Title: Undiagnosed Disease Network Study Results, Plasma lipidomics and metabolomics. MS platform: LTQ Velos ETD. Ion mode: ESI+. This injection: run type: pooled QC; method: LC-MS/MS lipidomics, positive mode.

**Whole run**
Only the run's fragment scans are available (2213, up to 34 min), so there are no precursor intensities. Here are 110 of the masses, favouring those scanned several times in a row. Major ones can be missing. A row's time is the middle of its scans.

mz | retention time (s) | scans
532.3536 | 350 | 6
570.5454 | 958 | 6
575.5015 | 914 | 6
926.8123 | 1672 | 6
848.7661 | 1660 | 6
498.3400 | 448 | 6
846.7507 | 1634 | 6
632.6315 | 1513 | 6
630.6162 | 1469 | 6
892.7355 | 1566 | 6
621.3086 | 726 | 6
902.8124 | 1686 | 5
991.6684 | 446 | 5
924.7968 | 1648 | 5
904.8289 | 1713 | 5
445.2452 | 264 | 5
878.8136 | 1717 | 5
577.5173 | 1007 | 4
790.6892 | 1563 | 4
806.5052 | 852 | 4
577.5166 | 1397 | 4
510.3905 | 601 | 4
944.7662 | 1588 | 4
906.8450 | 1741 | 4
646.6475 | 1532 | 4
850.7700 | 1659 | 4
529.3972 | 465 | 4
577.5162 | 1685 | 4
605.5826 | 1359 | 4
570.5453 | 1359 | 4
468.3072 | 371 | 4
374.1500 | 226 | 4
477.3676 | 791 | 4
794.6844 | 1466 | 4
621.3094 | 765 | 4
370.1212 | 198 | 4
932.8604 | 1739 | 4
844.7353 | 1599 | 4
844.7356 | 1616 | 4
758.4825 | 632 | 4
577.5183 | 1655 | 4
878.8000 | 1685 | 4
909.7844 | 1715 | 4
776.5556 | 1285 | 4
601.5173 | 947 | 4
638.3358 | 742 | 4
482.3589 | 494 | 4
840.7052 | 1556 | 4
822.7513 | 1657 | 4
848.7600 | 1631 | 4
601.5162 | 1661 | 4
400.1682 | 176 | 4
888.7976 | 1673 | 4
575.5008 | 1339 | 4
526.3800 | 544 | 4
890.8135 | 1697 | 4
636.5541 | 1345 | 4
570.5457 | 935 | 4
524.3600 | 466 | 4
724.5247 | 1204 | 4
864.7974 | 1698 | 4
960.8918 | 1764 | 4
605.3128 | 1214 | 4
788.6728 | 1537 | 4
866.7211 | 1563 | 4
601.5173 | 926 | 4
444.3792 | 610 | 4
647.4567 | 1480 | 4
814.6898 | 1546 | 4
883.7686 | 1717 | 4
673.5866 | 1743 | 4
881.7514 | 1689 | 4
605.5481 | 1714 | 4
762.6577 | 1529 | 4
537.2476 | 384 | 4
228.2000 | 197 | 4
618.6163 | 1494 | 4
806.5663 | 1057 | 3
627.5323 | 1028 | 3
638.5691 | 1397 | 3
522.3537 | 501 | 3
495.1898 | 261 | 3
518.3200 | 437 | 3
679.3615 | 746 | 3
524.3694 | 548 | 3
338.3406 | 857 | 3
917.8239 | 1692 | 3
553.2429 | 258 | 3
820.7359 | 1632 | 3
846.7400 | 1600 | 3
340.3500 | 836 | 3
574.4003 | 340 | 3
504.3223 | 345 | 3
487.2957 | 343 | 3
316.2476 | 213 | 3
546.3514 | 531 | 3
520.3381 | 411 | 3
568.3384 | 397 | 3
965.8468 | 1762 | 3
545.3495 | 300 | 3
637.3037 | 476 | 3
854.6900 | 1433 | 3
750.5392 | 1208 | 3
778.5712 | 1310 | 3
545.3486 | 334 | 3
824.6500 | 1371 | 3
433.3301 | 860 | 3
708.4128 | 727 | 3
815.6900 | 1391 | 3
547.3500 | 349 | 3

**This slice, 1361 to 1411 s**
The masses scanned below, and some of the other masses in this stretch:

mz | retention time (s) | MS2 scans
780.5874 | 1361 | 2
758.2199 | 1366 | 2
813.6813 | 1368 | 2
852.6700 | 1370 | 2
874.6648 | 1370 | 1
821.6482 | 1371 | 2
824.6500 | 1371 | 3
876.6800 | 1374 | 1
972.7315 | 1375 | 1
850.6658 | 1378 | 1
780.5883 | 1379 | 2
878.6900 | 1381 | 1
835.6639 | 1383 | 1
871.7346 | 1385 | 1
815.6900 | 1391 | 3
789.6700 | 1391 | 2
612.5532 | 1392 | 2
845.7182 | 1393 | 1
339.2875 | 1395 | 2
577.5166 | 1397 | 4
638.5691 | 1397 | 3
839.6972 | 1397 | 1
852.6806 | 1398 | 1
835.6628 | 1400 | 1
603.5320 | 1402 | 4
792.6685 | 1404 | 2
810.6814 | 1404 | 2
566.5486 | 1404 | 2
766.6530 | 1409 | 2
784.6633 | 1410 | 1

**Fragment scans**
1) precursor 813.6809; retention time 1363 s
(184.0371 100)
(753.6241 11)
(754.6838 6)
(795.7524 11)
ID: C47H94N2O6P+; most likely C47H93N2O6P as [M+H]+. No structure assigned. (p = 0.84). Class: Sphingolipids.
Annotated peaks: 184.0371 C4H11NO5P+ | 753.6241 C44H86N2O5P+ | 754.6838 C46H93NO4P+

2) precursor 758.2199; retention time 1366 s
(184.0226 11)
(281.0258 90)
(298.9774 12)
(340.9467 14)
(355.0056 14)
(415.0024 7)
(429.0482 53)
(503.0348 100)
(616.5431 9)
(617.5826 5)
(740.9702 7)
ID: Reads as siloxane background ion. This scan alone may not settle the call. (p = 0.93)

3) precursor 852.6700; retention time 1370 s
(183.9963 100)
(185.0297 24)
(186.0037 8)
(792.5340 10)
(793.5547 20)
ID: Best ion formula, uncertain: C50H93NO7P+. The selected precursor is its M+2 isotope peak.

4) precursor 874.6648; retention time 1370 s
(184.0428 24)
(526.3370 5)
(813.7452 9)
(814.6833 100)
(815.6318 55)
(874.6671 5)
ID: Best ion formula, uncertain: C52H93NO7P+. This scan alone may not settle the call. (p = 0.72).
Annotated peaks: 815.6318 C50H88O6P+ | 874.6671 precursor

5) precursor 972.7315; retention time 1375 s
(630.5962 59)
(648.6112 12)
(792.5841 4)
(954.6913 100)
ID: Best ion formula, uncertain: C54H102NO13+. This scan alone may not settle the call.

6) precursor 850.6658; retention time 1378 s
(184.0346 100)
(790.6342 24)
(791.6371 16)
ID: Best ion formula, uncertain: C50H93NO7P+. This scan alone may not settle the call. Much of the strong signal is not assigned to this ion.

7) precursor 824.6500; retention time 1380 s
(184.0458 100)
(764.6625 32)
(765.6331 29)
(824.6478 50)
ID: Composition C48H91NO7P+; not identified further. This scan alone may not settle the call.

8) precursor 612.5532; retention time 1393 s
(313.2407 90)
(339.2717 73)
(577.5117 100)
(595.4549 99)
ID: Composition C37H74NO5+; not identified further.

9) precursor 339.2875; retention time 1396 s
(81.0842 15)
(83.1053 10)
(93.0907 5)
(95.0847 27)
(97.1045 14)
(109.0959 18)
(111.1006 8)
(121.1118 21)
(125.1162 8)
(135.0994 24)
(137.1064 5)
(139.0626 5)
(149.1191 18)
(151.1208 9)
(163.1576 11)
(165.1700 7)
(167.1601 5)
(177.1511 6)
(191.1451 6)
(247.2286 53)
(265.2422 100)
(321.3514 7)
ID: Composition C21H39O3+; not identified further. This scan alone may not settle the call. Much of the strong signal is not assigned to this ion.

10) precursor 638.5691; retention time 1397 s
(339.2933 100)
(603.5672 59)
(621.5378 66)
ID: Best ion formula, uncertain: C39H76NO5+.

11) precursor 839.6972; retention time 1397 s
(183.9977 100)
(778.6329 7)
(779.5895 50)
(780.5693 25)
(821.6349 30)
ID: Best ion formula, uncertain: C49H96N2O6P+. This scan alone may not settle the call. Much of the strong signal is not assigned to this ion.

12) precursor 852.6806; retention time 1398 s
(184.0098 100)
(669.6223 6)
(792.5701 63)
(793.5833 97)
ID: Best ion formula, uncertain: C50H95NO7P+. This scan alone may not settle the call. Much of the strong signal is not assigned to this ion.

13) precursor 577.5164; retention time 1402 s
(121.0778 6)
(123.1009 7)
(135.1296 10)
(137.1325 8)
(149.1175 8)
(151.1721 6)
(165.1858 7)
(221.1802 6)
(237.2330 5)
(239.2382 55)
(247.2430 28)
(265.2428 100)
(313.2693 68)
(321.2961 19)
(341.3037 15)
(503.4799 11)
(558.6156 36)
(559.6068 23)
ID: Best ion formula, uncertain: C37H69O4+.

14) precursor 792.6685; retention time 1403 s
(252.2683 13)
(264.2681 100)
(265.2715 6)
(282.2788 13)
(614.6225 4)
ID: Likely the lipid HexCer 42:2;O2 (C48H91NO8, [M+H-H2O]+). (p = 0.82).
Annotated peaks: 252.2683 C17H34N+ | 264.2681 C18H34N+ | 282.2788 C18H36NO+ | 614.6225 C42H80NO+

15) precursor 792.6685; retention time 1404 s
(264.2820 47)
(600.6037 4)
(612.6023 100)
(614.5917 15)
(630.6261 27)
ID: Likely the lipid HexCer 42:2;O2 (C48H91NO8, [M+H-H2O]+). This scan alone may not settle the call. (p = 0.76).
Annotated peaks: 600.6037 C41H78NO+

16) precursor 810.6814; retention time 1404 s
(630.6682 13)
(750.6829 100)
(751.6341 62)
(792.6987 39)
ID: Best ion formula, uncertain: C48H92NO8+. This scan alone may not settle the call.

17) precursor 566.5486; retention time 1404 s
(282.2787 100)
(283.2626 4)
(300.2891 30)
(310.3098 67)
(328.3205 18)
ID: C36H72NO3+; most likely C36H71NO3 as [M+H]+. No structure assigned. (p = 0.99). Class: Fatty Acyls.
Chance of each structure for C36H71NO3 [M+H]+: N-hexadecanoyl-N-(2-hydroxyethyl)octadecanamide, CCCCCCCCCCCCCCCCCC(=O)N(CCO)C(=O)CCCCCCCCCCCCCCC, p=0.06 | CCCCCCCCCCCCCCCCCC(=O)NCCOC(=O)CCCCCCCCCCCCCCC (in silico), p=0.03 | CCCCCCCCCCCCCCCCCC(=O)OCCNC(=O)CCCCCCCCCCCCCCC (in silico), p=0.03 | not listed, p=0.88
Annotated peaks: 282.2787 C18H36NO+ | 283.2626 C18H35O2+ | 300.2891 C18H38NO2+ | 310.3098 C20H40NO+ | 328.3205 C20H42NO2+

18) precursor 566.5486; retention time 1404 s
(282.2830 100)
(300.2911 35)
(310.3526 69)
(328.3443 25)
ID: Composition C36H72NO3+; not identified further. Much of the strong signal is not assigned to this ion.

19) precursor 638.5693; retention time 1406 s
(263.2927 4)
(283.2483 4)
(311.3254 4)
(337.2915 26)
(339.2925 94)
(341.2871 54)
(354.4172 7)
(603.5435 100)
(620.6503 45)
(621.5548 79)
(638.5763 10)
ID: Composition C39H76NO5+; not identified further. Much of the strong signal is not assigned to this ion.

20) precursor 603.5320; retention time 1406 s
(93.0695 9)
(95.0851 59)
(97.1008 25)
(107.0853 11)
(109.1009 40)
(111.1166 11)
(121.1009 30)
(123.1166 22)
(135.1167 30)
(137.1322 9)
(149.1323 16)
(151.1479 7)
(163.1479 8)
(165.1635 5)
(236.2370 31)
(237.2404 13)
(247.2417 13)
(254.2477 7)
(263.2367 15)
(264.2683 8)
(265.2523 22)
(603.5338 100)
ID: C39H71O4+; most likely C39H72O5 as [M+H-H2O]+. No structure assigned. (p = 0.87). Class: Glycerolipids.
Annotated peaks: 93.0695 C7H9+ | 95.0851 C7H11+ | 97.1008 C7H13+ | 107.0853 C8H11+ | 109.1009 C8H13+ | 111.1166 C8H15+ | 121.1009 C9H13+ | 123.1166 C9H15+ | 135.1167 C10H15+ | 137.1322 C10H17+ | 149.1323 C11H17+ | 151.1479 C11H19+ | 163.1479 C12H19+ | 165.1635 C12H21+ | 247.2417 C18H31+ | 263.2367 C18H31O+ | 265.2523 C18H33O+ | 603.5338 precursor

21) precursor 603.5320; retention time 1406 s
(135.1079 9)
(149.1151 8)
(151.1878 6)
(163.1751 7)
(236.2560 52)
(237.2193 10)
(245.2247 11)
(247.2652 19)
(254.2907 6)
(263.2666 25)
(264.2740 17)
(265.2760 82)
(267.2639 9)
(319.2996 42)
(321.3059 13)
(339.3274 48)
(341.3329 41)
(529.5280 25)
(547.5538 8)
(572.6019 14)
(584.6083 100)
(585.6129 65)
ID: Best ion formula, uncertain: C39H71O4+. Much of the strong signal is not assigned to this ion.

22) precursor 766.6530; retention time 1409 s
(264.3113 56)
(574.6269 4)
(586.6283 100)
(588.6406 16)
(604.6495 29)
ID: C46H88NO7+; most likely C46H89NO8 as [M+H-H2O]+. No structure assigned. This scan alone may not settle the call. (p = 0.92).
Annotated peaks: 574.6269 C40H80N+ | 586.6283 C41H80N+ | 588.6406 C41H82N+

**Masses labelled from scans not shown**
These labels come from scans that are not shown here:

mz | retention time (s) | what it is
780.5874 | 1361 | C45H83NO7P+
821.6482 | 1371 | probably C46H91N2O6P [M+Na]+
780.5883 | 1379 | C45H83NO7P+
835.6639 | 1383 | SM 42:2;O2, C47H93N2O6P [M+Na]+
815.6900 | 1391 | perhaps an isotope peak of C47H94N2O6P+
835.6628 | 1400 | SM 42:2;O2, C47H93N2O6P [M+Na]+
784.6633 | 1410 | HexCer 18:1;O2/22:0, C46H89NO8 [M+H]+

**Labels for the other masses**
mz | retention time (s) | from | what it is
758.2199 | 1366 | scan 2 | probably a siloxane background ion
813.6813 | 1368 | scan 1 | probably C47H93N2O6P [M+H]+
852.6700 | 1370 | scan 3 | perhaps an isotope peak of C50H93NO7P+
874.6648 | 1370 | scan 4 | tentatively C52H93NO7P+
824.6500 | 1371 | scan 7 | probably C48H91NO7P+
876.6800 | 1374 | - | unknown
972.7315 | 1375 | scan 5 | tentatively C54H102NO13+
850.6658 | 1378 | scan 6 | tentatively C50H93NO7P+ (the spectrum may be mixed)
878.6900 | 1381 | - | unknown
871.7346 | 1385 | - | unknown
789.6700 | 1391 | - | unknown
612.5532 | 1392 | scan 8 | probably C37H74NO5+
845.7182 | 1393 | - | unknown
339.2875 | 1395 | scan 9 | probably C21H39O3+ (the spectrum may be mixed)
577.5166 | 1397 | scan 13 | tentatively C37H69O4+
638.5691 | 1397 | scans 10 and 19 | tentatively C39H76NO5+
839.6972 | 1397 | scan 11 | tentatively C49H96N2O6P+ (the spectrum may be mixed)
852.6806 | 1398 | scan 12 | tentatively C50H95NO7P+ (the spectrum may be mixed)
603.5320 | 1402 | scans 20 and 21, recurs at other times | probably C39H72O5 [M+H-H2O]+ (perhaps background, or a peak's tail)
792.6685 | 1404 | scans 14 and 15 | likely HexCer 42:2;O2, C48H91NO8 [M+H-H2O]+
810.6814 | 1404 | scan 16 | tentatively C48H92NO8+
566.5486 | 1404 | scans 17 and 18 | probably C36H71NO3 [M+H]+
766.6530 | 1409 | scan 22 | probably C46H89NO8 [M+H-H2O]+